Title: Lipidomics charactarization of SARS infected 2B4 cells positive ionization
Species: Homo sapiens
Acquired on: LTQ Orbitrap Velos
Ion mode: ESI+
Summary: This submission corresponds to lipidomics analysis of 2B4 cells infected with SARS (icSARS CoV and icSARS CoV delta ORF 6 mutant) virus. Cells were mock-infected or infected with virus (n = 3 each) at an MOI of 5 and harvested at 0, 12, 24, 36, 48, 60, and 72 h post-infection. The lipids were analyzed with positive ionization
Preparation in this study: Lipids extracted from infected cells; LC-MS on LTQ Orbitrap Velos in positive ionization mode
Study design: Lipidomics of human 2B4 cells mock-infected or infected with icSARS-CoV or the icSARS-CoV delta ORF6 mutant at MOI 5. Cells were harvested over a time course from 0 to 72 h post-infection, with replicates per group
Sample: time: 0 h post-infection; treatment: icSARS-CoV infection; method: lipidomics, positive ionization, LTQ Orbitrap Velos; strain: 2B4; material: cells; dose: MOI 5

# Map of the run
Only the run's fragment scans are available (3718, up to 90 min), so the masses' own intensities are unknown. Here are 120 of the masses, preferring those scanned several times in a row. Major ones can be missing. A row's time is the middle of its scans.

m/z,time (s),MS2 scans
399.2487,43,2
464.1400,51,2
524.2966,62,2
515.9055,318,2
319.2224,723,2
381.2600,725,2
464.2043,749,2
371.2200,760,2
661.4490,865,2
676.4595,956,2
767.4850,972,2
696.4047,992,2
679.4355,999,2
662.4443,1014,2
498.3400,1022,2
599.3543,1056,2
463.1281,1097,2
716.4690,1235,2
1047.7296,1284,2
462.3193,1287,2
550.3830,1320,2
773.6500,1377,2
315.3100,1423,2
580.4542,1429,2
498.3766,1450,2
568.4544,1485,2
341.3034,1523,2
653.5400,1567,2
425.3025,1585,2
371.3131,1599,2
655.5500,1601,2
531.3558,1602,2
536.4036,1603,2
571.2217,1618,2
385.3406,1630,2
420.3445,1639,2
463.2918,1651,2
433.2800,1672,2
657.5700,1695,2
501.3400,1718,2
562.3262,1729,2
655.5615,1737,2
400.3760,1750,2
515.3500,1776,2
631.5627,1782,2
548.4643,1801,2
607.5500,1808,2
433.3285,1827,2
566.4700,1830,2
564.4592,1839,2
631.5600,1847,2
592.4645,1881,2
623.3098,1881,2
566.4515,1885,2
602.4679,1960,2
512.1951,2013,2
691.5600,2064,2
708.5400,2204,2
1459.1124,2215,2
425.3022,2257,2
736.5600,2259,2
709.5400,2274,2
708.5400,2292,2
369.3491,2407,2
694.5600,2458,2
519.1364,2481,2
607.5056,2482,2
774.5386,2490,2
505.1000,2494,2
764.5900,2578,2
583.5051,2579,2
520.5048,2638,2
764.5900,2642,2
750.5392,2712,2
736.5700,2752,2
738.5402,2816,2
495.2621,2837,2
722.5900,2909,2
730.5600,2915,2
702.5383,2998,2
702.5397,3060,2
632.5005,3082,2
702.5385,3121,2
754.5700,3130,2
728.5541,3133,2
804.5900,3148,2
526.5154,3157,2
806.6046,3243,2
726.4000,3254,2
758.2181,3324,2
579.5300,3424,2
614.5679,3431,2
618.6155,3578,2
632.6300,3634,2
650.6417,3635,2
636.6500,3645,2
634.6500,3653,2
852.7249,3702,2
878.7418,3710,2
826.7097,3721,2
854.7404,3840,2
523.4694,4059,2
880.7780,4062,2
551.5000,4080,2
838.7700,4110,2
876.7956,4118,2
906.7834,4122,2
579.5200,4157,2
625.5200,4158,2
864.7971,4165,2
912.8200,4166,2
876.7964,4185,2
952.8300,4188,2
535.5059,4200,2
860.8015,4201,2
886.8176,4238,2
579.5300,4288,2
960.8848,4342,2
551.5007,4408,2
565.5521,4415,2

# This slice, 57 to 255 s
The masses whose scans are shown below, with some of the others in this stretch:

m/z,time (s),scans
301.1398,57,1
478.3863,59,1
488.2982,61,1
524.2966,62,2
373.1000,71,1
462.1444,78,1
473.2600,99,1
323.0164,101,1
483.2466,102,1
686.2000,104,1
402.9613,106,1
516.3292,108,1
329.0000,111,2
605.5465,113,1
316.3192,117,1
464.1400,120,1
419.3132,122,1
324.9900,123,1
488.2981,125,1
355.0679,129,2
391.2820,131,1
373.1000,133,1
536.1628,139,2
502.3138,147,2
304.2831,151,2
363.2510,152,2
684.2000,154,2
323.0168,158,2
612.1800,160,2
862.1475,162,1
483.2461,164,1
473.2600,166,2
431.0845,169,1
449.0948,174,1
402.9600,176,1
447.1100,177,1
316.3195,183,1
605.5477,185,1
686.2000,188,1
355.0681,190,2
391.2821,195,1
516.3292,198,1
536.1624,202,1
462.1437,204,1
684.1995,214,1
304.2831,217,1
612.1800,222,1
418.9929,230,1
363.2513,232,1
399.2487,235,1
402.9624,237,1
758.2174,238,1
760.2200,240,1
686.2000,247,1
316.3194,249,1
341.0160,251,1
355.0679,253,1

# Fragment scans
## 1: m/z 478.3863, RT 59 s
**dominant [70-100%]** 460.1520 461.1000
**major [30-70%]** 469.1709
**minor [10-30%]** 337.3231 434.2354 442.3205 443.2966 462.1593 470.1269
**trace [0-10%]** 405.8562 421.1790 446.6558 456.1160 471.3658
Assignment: Ion formula probably C29H52NO4+. Some main peaks are unassigned, so the spectrum may be mixed.

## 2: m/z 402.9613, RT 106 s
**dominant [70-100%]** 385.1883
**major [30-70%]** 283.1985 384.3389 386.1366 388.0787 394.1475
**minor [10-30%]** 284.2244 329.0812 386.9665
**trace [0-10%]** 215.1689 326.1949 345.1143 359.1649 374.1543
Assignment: Likely inorganic or metal-containing ion. This scan alone may not settle the call.

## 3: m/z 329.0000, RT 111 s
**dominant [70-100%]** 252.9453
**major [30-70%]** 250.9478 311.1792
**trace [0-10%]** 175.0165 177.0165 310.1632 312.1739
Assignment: Likely inorganic or metal-containing ion.

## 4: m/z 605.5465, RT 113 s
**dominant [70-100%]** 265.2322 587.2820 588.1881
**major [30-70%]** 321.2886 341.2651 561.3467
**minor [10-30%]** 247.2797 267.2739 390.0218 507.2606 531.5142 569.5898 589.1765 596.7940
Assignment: Ion formula C39H73O4+; adduct and structure open. This scan alone may not settle the call. Some main peaks are unassigned, so the spectrum may be mixed.

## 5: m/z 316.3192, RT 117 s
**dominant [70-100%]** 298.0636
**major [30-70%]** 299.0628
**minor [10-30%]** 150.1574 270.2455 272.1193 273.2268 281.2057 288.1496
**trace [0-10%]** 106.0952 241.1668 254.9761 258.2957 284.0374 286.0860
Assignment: Ion formula probably C19H42NO2+. Some main peaks are unassigned, so the spectrum may be mixed.

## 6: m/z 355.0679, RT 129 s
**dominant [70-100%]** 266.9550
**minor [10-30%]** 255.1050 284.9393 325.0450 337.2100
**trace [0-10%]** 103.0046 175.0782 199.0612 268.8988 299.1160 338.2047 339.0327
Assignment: Likely siloxane background ion. This scan alone may not settle the call.

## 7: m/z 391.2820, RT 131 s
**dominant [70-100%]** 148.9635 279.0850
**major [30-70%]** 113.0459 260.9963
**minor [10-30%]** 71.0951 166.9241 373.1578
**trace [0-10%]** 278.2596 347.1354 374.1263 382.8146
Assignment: Ion formula probably C24H39O4+. This scan alone may not settle the call. Some main peaks are unassigned, so the spectrum may be mixed.

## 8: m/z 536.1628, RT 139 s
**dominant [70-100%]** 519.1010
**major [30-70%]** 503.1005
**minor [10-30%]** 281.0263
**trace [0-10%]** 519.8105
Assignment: Likely siloxane background ion. This scan alone may not settle the call.

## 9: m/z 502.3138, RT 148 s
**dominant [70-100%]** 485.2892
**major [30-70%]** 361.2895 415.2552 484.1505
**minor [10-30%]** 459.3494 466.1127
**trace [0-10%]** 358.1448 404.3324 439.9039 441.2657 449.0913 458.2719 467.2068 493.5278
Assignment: Ion formula probably C29H44NO6+. This scan alone may not settle the call.

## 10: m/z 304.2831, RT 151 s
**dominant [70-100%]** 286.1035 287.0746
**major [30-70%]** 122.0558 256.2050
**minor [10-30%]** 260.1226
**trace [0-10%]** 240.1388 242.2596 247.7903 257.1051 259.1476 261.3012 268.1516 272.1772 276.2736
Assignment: Ion formula C17H38NO3+; adduct and structure open. This scan alone may not settle the call. Some main peaks are unassigned, so the spectrum may be mixed.

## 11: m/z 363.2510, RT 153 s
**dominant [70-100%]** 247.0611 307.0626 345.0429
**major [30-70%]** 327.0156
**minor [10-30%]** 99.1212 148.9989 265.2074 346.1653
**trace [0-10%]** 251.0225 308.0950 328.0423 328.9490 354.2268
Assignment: Ion formula probably C22H35O4+. This scan alone may not settle the call. Some main peaks are unassigned, so the spectrum may be mixed.

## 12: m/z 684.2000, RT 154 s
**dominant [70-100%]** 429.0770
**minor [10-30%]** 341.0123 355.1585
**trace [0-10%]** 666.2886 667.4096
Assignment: Likely siloxane background ion. This scan alone may not settle the call.

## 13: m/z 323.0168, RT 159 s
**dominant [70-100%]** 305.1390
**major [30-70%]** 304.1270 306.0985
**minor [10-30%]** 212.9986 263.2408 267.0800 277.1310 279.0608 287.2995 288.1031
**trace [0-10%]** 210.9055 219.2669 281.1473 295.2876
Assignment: Ion formula probably C9H13N2O7P2+. This scan alone may not settle the call. Some main peaks are unassigned, so the spectrum may be mixed.

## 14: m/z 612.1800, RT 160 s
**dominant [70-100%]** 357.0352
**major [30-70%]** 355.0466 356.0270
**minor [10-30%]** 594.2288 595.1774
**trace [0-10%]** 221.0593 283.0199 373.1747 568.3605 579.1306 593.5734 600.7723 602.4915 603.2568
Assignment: Likely siloxane background ion. This scan alone may not settle the call.

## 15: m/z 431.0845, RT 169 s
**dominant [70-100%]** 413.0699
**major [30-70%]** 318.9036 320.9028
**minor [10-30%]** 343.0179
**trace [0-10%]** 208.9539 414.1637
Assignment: Likely inorganic or metal-containing ion. This scan alone may not settle the call.

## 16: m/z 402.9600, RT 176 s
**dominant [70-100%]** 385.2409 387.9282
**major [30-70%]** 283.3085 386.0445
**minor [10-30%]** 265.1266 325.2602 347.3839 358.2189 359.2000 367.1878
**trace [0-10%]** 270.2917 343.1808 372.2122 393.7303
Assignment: Likely inorganic or metal-containing ion. This scan alone may not settle the call.

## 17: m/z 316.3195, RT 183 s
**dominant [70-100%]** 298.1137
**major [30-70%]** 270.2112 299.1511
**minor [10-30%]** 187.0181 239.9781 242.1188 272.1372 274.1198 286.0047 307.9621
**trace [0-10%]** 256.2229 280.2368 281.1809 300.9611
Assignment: Ion formula probably C19H42NO2+. Some main peaks are unassigned, so the spectrum may be mixed.

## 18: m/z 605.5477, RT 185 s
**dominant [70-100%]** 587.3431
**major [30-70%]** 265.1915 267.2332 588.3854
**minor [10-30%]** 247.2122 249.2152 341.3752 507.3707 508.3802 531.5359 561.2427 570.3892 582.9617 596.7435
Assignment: Ion formula C39H73O4+; adduct and structure open. This scan alone may not settle the call. Some main peaks are unassigned, so the spectrum may be mixed.

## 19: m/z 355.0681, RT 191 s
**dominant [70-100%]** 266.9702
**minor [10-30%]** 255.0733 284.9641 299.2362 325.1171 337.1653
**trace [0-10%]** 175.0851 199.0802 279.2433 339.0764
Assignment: Likely siloxane background ion. This scan alone may not settle the call.

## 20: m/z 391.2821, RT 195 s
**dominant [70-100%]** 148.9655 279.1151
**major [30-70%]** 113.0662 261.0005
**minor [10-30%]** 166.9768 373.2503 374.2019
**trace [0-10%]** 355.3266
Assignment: Ion formula probably C24H39O4+. This scan alone may not settle the call. Some main peaks are unassigned, so the spectrum may be mixed.

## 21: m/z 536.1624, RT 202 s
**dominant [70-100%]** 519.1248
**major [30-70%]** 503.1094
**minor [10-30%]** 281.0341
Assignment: Likely siloxane background ion. This scan alone may not settle the call.

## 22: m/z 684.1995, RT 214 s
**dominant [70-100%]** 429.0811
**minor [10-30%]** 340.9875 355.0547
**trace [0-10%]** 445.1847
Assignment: Likely siloxane background ion. This scan alone may not settle the call.

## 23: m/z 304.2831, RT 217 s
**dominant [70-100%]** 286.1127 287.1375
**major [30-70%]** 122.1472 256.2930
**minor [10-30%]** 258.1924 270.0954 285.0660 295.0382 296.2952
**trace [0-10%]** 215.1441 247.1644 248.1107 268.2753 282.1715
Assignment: Ion formula C17H38NO3+; adduct and structure open. This scan alone may not settle the call. Some main peaks are unassigned, so the spectrum may be mixed.

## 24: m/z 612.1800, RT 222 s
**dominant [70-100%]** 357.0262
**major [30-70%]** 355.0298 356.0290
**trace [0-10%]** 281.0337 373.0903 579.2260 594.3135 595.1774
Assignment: Likely siloxane background ion. This scan alone may not settle the call.

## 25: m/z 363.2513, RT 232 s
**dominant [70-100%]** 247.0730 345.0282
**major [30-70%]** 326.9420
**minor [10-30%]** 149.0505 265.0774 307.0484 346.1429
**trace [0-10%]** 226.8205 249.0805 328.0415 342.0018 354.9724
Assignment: Ion formula probably C22H35O4+. This scan alone may not settle the call. Some main peaks are unassigned, so the spectrum may be mixed.

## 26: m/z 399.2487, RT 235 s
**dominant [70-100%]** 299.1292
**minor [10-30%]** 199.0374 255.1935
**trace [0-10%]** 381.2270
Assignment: Ion formula C18H40O7P+; adduct and structure open. This scan alone may not settle the call. Some main peaks are unassigned, so the spectrum may be mixed.

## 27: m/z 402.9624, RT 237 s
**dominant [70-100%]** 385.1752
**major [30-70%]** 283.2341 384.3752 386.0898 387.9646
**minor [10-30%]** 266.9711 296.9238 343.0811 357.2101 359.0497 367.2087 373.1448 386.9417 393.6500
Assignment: Likely inorganic or metal-containing ion. This scan alone may not settle the call.

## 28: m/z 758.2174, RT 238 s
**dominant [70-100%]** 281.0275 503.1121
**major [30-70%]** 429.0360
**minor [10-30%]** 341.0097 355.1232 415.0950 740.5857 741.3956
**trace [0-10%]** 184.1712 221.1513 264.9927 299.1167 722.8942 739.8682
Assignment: Likely siloxane background ion. This scan alone may not settle the call.

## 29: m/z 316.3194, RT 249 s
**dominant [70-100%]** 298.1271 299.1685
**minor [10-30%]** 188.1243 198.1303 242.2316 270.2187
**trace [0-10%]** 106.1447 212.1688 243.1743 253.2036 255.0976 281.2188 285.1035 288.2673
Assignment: Ion formula probably C19H42NO2+. Some main peaks are unassigned, so the spectrum may be mixed.

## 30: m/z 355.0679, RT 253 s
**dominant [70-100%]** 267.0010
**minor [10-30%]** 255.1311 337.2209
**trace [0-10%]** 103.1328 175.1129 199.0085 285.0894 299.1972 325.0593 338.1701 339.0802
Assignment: Likely siloxane background ion. This scan alone may not settle the call.

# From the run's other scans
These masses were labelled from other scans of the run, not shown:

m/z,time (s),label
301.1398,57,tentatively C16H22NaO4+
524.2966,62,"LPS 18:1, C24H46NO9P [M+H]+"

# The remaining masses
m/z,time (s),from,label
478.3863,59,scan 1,tentatively C29H52NO4+ (the spectrum may be mixed)
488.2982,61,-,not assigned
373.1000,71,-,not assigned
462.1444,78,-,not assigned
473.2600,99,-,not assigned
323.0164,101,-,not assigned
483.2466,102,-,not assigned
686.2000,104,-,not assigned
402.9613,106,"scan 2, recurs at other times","probably an inorganic or metal-containing ion (perhaps background, or a peak's tail)"
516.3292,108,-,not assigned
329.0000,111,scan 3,probably an inorganic or metal-containing ion
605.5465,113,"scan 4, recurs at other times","probably C39H73O4+ (the spectrum may be mixed) (perhaps background, or a peak's tail)"
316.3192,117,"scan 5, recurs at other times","tentatively C19H42NO2+ (the spectrum may be mixed) (perhaps background, or a peak's tail)"
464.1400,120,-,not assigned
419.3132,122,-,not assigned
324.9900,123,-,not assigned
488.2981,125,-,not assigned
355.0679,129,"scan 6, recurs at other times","probably a siloxane background ion (perhaps background, or a peak's tail)"
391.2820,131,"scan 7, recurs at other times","tentatively C24H39O4+ (the spectrum may be mixed) (perhaps background, or a peak's tail)"
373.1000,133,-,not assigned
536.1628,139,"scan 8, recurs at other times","probably a siloxane background ion (perhaps background, or a peak's tail)"
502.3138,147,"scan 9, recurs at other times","tentatively C29H44NO6+ (perhaps background, or a peak's tail)"
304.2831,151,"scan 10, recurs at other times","probably C17H38NO3+ (the spectrum may be mixed) (perhaps background, or a peak's tail)"
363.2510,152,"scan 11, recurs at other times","tentatively C22H35O4+ (the spectrum may be mixed) (perhaps background, or a peak's tail)"
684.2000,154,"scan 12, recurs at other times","probably a siloxane background ion (perhaps background, or a peak's tail)"
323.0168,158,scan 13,tentatively C9H13N2O7P2+ (the spectrum may be mixed)
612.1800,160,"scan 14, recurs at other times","probably a siloxane background ion (perhaps background, or a peak's tail)"
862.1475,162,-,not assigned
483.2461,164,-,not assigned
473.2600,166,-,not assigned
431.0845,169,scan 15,probably an inorganic or metal-containing ion
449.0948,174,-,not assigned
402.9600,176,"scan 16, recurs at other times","probably an inorganic or metal-containing ion (perhaps background, or a peak's tail)"
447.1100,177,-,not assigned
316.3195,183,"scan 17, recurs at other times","tentatively C19H42NO2+ (the spectrum may be mixed) (perhaps background, or a peak's tail)"
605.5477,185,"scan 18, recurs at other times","probably C39H73O4+ (the spectrum may be mixed) (perhaps background, or a peak's tail)"
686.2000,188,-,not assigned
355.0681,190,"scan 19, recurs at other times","probably a siloxane background ion (perhaps background, or a peak's tail)"
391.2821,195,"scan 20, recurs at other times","tentatively C24H39O4+ (the spectrum may be mixed) (perhaps background, or a peak's tail)"
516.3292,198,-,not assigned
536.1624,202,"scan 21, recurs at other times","probably a siloxane background ion (perhaps background, or a peak's tail)"
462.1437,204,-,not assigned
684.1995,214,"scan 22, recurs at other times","probably a siloxane background ion (perhaps background, or a peak's tail)"
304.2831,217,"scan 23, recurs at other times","probably C17H38NO3+ (the spectrum may be mixed) (perhaps background, or a peak's tail)"
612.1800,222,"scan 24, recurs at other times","probably a siloxane background ion (perhaps background, or a peak's tail)"
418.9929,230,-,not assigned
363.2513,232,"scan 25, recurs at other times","tentatively C22H35O4+ (the spectrum may be mixed) (perhaps background, or a peak's tail)"
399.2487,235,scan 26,probably C18H40O7P+ (the spectrum may be mixed)
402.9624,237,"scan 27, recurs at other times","probably an inorganic or metal-containing ion (perhaps background, or a peak's tail)"
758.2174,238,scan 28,probably a siloxane background ion
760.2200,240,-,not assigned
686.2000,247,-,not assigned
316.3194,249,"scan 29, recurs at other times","tentatively C19H42NO2+ (the spectrum may be mixed) (perhaps background, or a peak's tail)"
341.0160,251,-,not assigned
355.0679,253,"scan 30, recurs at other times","probably a siloxane background ion (perhaps background, or a peak's tail)"